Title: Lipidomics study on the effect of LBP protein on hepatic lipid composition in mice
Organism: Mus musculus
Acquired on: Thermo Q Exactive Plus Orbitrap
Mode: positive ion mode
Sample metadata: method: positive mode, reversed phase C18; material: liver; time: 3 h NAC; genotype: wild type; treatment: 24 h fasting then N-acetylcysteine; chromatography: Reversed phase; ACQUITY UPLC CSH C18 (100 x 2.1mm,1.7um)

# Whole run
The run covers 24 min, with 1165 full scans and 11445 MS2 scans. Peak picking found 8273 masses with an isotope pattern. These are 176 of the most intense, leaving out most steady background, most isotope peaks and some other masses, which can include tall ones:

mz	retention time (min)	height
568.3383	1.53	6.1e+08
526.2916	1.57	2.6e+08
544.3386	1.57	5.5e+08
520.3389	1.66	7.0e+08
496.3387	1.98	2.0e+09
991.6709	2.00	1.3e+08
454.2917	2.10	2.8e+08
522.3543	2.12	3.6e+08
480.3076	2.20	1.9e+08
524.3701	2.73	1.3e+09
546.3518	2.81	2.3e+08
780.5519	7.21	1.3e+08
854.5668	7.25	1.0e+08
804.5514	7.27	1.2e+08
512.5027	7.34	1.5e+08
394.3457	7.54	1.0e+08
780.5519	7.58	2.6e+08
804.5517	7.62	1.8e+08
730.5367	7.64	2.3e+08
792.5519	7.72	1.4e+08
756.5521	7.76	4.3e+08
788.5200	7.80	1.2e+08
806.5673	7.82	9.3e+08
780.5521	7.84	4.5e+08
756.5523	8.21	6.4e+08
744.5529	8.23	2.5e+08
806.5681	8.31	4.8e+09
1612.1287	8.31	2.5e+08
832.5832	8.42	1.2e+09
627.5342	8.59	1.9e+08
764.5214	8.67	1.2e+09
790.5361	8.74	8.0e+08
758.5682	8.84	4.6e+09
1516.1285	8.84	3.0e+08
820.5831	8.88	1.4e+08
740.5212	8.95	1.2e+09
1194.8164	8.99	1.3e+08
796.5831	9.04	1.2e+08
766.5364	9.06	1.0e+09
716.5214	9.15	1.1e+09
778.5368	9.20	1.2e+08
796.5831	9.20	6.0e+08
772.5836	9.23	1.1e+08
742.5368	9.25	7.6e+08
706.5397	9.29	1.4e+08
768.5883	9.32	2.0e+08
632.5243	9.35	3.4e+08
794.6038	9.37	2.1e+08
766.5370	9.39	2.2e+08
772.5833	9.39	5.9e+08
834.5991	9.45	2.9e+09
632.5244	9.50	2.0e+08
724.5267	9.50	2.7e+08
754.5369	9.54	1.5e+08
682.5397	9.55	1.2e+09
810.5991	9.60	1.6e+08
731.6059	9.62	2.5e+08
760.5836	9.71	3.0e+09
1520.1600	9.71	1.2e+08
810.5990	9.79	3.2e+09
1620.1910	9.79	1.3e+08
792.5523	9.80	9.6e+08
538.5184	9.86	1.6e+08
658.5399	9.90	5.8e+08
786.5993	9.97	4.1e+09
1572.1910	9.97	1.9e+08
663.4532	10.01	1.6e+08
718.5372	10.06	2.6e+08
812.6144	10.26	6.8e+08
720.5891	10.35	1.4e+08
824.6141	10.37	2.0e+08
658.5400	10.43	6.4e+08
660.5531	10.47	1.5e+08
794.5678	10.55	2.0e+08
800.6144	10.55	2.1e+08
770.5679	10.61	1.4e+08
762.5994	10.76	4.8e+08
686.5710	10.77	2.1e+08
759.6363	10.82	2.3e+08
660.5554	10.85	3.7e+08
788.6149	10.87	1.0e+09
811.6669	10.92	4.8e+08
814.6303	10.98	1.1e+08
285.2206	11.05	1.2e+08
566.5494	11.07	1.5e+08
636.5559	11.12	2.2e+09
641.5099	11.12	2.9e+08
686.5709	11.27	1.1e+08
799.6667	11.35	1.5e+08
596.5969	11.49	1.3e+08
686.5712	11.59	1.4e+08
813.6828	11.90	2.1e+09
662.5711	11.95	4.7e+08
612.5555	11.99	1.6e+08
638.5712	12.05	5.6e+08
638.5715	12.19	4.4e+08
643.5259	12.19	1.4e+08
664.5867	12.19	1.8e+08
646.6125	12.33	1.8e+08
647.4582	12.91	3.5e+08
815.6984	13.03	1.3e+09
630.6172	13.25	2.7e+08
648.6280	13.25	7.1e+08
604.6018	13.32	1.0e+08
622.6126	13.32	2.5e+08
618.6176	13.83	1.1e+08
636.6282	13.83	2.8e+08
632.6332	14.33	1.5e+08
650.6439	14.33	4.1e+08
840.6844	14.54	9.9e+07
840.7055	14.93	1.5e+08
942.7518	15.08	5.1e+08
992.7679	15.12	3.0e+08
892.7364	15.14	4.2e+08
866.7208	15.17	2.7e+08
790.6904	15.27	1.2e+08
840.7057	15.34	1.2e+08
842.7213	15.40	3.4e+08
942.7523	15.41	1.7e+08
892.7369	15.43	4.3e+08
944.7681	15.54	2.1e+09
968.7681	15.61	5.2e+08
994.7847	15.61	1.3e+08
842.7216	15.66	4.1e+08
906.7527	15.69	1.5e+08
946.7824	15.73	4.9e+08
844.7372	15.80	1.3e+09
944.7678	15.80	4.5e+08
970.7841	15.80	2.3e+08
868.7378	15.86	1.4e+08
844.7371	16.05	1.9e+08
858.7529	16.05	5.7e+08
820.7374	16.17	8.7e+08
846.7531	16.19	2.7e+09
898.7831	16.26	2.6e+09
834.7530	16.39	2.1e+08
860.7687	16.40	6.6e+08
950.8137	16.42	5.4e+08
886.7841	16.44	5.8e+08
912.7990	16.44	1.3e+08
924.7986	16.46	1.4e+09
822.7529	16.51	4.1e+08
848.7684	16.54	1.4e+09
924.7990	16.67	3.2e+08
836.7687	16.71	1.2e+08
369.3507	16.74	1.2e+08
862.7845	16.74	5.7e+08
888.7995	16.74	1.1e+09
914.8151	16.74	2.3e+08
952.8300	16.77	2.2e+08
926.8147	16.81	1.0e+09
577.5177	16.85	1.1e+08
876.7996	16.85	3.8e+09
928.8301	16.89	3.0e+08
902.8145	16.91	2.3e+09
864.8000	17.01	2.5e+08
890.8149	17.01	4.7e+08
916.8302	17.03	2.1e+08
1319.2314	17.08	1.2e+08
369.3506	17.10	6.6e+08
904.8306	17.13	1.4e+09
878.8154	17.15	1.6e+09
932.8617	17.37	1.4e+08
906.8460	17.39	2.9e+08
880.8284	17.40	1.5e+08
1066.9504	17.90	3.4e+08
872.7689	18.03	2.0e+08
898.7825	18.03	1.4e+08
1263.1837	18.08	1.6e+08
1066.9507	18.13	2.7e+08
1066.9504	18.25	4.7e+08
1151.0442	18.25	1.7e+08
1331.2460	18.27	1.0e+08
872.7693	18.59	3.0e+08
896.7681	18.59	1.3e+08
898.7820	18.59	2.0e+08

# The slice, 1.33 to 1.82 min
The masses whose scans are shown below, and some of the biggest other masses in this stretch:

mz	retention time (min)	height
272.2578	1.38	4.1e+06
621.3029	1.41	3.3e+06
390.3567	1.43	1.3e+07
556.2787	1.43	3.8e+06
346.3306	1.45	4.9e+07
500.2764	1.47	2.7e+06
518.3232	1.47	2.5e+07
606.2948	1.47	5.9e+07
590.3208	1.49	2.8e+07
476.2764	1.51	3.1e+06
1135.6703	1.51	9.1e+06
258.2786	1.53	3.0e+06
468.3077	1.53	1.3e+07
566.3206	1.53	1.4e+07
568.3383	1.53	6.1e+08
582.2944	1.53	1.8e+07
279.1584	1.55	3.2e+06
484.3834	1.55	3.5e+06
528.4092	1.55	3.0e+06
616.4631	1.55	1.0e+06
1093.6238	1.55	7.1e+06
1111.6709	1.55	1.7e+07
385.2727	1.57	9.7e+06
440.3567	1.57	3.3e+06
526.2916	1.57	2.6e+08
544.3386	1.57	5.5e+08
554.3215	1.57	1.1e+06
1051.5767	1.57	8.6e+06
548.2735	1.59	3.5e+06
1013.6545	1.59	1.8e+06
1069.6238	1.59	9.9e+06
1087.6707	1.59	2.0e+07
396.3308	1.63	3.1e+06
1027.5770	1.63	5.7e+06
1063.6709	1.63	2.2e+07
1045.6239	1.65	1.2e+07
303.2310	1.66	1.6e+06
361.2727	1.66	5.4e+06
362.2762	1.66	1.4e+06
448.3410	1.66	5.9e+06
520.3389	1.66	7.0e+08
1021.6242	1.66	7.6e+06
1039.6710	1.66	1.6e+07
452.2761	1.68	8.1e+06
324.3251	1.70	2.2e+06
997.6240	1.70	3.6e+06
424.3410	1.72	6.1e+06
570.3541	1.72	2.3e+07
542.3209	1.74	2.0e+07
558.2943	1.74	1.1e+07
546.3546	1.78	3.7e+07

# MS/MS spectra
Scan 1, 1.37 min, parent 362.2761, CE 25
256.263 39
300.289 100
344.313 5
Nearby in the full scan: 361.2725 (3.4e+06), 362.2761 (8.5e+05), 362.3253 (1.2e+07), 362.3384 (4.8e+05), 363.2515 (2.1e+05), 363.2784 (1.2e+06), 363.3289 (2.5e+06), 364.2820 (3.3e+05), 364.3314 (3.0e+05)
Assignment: Tentative composition C23H37O3+. The selected precursor is its M+1 isotope peak. The spectrum may be mixed.

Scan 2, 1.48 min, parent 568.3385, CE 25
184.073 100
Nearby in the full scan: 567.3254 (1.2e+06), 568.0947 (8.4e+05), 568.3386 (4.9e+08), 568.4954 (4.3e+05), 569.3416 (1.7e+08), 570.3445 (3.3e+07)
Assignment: lysophosphatidylcholine; LPC 22:6; C30H50NO7P; [M+H]+. Double-bond position and branching are not determined.

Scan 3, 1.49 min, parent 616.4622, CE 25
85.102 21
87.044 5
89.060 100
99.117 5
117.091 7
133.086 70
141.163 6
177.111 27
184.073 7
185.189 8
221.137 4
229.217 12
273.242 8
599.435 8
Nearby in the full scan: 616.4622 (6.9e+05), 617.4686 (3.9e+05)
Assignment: Assigned product ions: 229.217 C14H29O2+, 133.086 C6H13O3+, 89.060 C4H9O2+, 85.102 C6H13+. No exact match. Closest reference: Polidocanol, CCCCCCCCCCCCOCCOCCOCCOCCOCCOCCOCCOCCOCCO ([M+NH4]+ 600.4681), shifted by +15.9949 (+O). (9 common, 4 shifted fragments) Formula C30H62O11, [M+NH4]+. Suggests an extra oxygen (hydroxylated or oxidized form). Treat the relationship as a lead only.

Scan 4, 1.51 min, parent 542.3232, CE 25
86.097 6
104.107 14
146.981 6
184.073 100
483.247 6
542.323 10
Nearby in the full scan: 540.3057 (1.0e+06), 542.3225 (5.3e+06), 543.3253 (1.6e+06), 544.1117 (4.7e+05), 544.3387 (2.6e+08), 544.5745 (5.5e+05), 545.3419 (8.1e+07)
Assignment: Peaks explained: 483.247 C23H41NaO7P+, 146.981 C2H5NaO4P+, 104.107 C5H14NO+, 86.097 C5H12N+. Tentative composition C26H50NNaO7P+. Likely class: Glycerophospholipids.

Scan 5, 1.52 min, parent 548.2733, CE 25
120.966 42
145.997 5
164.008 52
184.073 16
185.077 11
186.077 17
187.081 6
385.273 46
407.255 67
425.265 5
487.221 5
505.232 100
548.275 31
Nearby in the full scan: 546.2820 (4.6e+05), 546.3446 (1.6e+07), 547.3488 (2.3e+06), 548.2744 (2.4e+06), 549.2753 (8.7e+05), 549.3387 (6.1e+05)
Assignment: Peaks explained: 505.232 C25H39NaO7P+, 164.008 C2H8NNaO4P+. Ion formula C27H44NNaO7P+; adduct and structure open. Likely class: Glycerophospholipids.

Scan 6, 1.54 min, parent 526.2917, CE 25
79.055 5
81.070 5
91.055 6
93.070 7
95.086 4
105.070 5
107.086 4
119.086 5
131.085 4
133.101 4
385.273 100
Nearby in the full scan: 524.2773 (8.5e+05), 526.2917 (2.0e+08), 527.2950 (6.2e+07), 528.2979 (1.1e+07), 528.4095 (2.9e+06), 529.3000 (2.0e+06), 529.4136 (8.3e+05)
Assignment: Fragments: 93.070 C7H9+, 91.055 C7H7+, 79.055 C6H7+. Level 3: LPE 22:6 | C27H44NO7P | [M+H]+.

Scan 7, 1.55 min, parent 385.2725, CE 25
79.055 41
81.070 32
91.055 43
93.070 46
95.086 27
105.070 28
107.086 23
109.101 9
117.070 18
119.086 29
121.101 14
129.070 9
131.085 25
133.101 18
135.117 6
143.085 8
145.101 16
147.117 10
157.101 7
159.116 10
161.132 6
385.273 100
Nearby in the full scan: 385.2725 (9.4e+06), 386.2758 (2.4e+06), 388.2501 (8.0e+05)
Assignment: Assigned product ions: 119.086 C9H11+, 105.070 C8H9+, 93.070 C7H9+, 91.055 C7H7+, 81.070 C6H9+, 79.055 C6H7+. Ion formula C25H37O3+; adduct and structure open.

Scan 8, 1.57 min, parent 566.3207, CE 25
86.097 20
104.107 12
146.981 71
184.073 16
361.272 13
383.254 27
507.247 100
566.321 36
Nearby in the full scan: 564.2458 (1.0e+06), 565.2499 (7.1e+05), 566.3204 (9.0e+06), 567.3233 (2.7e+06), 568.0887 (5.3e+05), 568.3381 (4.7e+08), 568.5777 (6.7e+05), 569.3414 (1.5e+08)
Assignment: Assigned ions: 507.247 C25H41NaO7P+, 146.981 C2H5NaO4P+. Ion formula C28H50NNaO7P+; adduct and structure open. Likely class: Glycerophospholipids.

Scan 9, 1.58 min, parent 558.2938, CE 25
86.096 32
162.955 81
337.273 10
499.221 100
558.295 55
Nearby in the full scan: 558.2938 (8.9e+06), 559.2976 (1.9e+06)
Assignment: Comes out with scan 4, and the two masses fit one molecule, C26H50NO7P, as [M+Na]+ there and [M+K]+ here. So this ion is probably C26H50KNO7P+.

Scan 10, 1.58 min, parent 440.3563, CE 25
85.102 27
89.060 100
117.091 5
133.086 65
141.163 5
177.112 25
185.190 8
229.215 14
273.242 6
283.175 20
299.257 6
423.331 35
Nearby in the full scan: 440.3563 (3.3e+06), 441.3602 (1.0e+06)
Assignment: Fragment formulas: 423.331 C22H47O7+, 133.086 C6H13O3+, 89.060 C4H9O2+. C22H50NO7+; most likely C22H46O7 as [M+NH4]+. No structure assigned. Likely class: Organooxygen compounds.
Candidates for C22H46O7 [M+NH4]+, with the chance of each: 0.45 CCCCCCCCCCOCCOCCOCCOCCOCCOCCO; 0.06 CC(C)CCCCCCCOCCOCCOCCOCCOCCOCCO; 0.49 none of these

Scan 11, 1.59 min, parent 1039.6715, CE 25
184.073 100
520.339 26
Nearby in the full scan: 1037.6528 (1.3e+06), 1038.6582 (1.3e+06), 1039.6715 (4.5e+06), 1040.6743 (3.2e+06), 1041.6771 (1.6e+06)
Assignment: Comes out with scan 9, and together they fit one molecule, C26H50NO7P, as [M+K]+ there and [2M+H]+ here. Likely the lipid LPC 18:2 (C26H50NO7P, [2M+H]+). This ion alone may not settle the call.

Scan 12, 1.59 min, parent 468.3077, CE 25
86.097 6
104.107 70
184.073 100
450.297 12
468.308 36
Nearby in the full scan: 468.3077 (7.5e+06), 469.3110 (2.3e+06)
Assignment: Peaks explained: 450.297 C22H45NO6P+, 184.073 C5H15NO4P+, 104.107 C5H14NO+. Level 3: LPC 14:0 | C22H46NO7P | [M+H]+.

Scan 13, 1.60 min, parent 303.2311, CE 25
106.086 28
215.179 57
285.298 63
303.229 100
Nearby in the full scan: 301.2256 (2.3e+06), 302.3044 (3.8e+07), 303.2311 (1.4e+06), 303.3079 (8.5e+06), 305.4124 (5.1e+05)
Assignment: Tentative composition C20H31O2+. The spectrum may be mixed.

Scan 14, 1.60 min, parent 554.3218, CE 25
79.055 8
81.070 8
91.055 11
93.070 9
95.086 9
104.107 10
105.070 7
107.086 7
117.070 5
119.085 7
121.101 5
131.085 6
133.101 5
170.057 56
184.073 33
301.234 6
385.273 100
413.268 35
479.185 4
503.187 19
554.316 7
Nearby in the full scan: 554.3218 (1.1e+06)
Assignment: Assigned ions: 413.268 C19H42O7P+, 184.073 C5H15NO4P+, 170.057 C4H13NO4P+. Level 3: LPC 21:6 | C29H48NO7P | [M+H]+. Double-bond position and branching are not determined.

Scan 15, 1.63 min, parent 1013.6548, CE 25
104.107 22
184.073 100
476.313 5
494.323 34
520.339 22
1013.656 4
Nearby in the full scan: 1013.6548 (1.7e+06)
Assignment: A weak lead: LPC 16:0, C24H50NO7P, [2M+Na]+. This ion alone may not settle the call.

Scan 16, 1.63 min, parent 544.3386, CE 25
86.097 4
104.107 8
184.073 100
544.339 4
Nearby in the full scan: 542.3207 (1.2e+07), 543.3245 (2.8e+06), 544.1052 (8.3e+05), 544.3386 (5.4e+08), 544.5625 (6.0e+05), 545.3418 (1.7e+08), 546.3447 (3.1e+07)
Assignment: Comes out with scan 8, and the two masses fit one molecule, C28H50NO7P, as [M+Na]+ there and [M+H]+ here. Assigned product ions: 184.073 C5H15NO4P+, 104.107 C5H14NO+, 86.097 C5H12N+. Level 3: LPC 20:4 | C28H50NO7P | [M+H]+.

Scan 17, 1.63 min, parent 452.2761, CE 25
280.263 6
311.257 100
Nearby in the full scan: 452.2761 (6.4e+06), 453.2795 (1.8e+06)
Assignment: lysophosphatidylethanolamine; LPE 16:1; C21H42NO7P; [M+H]+.

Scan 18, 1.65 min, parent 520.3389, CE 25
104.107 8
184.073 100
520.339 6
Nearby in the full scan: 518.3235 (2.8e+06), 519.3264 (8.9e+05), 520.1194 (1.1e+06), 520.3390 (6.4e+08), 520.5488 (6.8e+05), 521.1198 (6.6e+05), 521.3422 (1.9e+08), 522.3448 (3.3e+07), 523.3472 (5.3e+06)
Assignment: Appears at about the same time as scan 11, and the two masses fit one molecule, C26H50NO7P, as [2M+H]+ there and [M+H]+ here. Lipid: LPC 18:2 (C26H50NO7P, [M+H]+).

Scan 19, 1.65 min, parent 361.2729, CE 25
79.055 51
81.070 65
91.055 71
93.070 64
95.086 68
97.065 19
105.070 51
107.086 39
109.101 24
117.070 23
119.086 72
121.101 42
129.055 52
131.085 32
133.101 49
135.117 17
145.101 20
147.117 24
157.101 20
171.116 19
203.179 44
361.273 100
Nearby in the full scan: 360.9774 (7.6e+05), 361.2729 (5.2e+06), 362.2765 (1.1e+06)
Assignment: Assigned ions: 119.086 C9H11+, 95.086 C7H11+, 91.055 C7H7+, 81.070 C6H9+. Ion formula C23H37O3+; adduct and structure open.

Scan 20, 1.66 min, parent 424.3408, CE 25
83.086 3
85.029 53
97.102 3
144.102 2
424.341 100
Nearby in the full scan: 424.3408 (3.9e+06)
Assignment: Fragments: 97.102 C7H13+, 85.029 C4H5O2+, 83.086 C6H11+. Ion formula C25H46NO4+; adduct and structure open. Likely class: Fatty Acyls.

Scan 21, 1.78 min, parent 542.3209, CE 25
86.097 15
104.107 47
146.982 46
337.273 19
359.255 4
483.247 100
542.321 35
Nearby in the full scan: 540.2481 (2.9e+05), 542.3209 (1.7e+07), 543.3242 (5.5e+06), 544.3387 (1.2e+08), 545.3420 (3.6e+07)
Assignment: Comes out with scan 9, and together they fit one molecule, C26H50NO7P, as [M+K]+ there and [M+Na]+ here. That would make the ion C26H50NNaO7P+.

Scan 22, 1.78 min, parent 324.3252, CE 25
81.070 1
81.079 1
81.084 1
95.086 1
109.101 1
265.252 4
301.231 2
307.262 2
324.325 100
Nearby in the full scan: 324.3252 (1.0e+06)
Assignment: Assigned ions: 265.252 C18H33O+, 95.086 C7H11+, 81.070 C6H9+. Tentative composition C21H42NO+.

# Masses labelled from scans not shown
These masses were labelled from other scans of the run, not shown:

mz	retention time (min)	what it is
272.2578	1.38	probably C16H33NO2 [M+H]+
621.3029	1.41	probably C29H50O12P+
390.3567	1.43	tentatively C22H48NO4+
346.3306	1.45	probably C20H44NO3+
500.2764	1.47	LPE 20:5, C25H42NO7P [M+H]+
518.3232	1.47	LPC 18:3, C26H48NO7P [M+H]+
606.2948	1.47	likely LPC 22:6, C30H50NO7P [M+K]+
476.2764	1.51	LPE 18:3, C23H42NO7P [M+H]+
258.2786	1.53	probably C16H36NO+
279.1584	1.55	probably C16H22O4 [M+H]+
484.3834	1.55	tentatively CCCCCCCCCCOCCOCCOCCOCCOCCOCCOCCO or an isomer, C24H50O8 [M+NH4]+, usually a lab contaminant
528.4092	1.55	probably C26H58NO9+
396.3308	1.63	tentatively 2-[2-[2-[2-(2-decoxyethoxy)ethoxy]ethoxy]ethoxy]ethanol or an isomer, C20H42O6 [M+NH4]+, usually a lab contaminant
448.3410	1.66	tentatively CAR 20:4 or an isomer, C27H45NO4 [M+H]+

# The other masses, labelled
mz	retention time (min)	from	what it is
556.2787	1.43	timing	probably [M+K]+ of the molecule that gives 518.3232 (LPC 18:3)
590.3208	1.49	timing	probably [M+Na]+ of the molecule that gives 568.3383 (LPC 22:6)
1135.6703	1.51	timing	probably [2M+H]+ of the molecule that gives 568.3383 (LPC 22:6)
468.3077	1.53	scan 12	LPC 14:0, C22H46NO7P [M+H]+
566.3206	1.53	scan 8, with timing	probably [M+Na]+ of the molecule that gives 544.3386 (LPC 20:4)
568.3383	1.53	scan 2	LPC 22:6, C30H50NO7P [M+H]+
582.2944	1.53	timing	probably [M+K]+ of the molecule that gives 544.3386 (LPC 20:4)
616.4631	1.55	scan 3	probably C30H62O11 [M+NH4]+
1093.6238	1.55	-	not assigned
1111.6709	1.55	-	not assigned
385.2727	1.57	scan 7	C25H37O3+
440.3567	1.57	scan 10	probably C22H46O7 [M+NH4]+
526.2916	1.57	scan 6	LPE 22:6, C27H44NO7P [M+H]+
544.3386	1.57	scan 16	LPC 20:4, C28H50NO7P [M+H]+
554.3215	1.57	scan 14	LPC 21:6, C29H48NO7P [M+H]+
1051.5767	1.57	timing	probably [2M+H]+ of the molecule that gives 526.2916 (LPE 22:6)
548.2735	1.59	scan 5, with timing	probably [M+Na]+ of the molecule that gives 526.2916 (LPE 22:6)
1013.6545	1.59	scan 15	tentatively LPC 16:0, C24H50NO7P [2M+Na]+
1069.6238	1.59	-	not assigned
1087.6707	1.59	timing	probably [2M+H]+ of the molecule that gives 544.3386 (LPC 20:4)
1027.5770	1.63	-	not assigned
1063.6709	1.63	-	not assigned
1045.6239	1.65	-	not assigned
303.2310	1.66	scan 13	tentatively C20H31O2+ (the spectrum may be mixed)
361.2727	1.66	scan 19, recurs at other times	C23H37O3+ (perhaps background, or a peak's tail)
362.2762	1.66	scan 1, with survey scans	probably an isotope peak of 361.2727
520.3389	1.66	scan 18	LPC 18:2, C26H50NO7P [M+H]+
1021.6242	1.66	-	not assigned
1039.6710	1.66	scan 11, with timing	probably [2M+H]+ of the molecule that gives 520.3389 (LPC 18:2)
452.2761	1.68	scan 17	LPE 16:1, C21H42NO7P [M+H]+
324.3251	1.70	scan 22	tentatively C21H42NO+
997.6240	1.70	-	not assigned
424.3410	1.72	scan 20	C25H46NO4+
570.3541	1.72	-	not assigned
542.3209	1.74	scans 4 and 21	probably C26H50NO7P [M+Na]+
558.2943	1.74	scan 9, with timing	probably [M+K]+ of the molecule that gives 542.3209 (C26H50NO7P)
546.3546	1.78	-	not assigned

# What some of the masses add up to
- At 1.47 min, 2 masses probably come from one molecule, LPC 18:3 (C26H48NO7P): 518.3232 [M+H]+ and 556.2787 [M+K]+.
- At 1.53 min, 3 masses probably come from one molecule, LPC 22:6 (C30H50NO7P): 568.3383 [M+H]+, 590.3208 [M+Na]+ and 1135.6703 [2M+H]+.
- At 1.57 min, 4 masses probably come from one molecule, LPC 20:4 (C28H50NO7P): 544.3386 [M+H]+, 566.3206 [M+Na]+, 582.2944 [M+K]+ and 1087.6707 [2M+H]+.
- At 1.57 min, 3 masses probably come from one molecule, LPE 22:6 (C27H44NO7P): 526.2916 [M+H]+, 548.2735 [M+Na]+ and 1051.5767 [2M+H]+.
- At 1.66 min, 2 masses probably come from one molecule, LPC 18:2 (C26H50NO7P): 520.3389 [M+H]+ and 1039.6710 [2M+H]+.
- At 1.74 min, 2 masses probably come from one molecule, C26H50NO7P: 542.3209 [M+Na]+ and 558.2943 [M+K]+.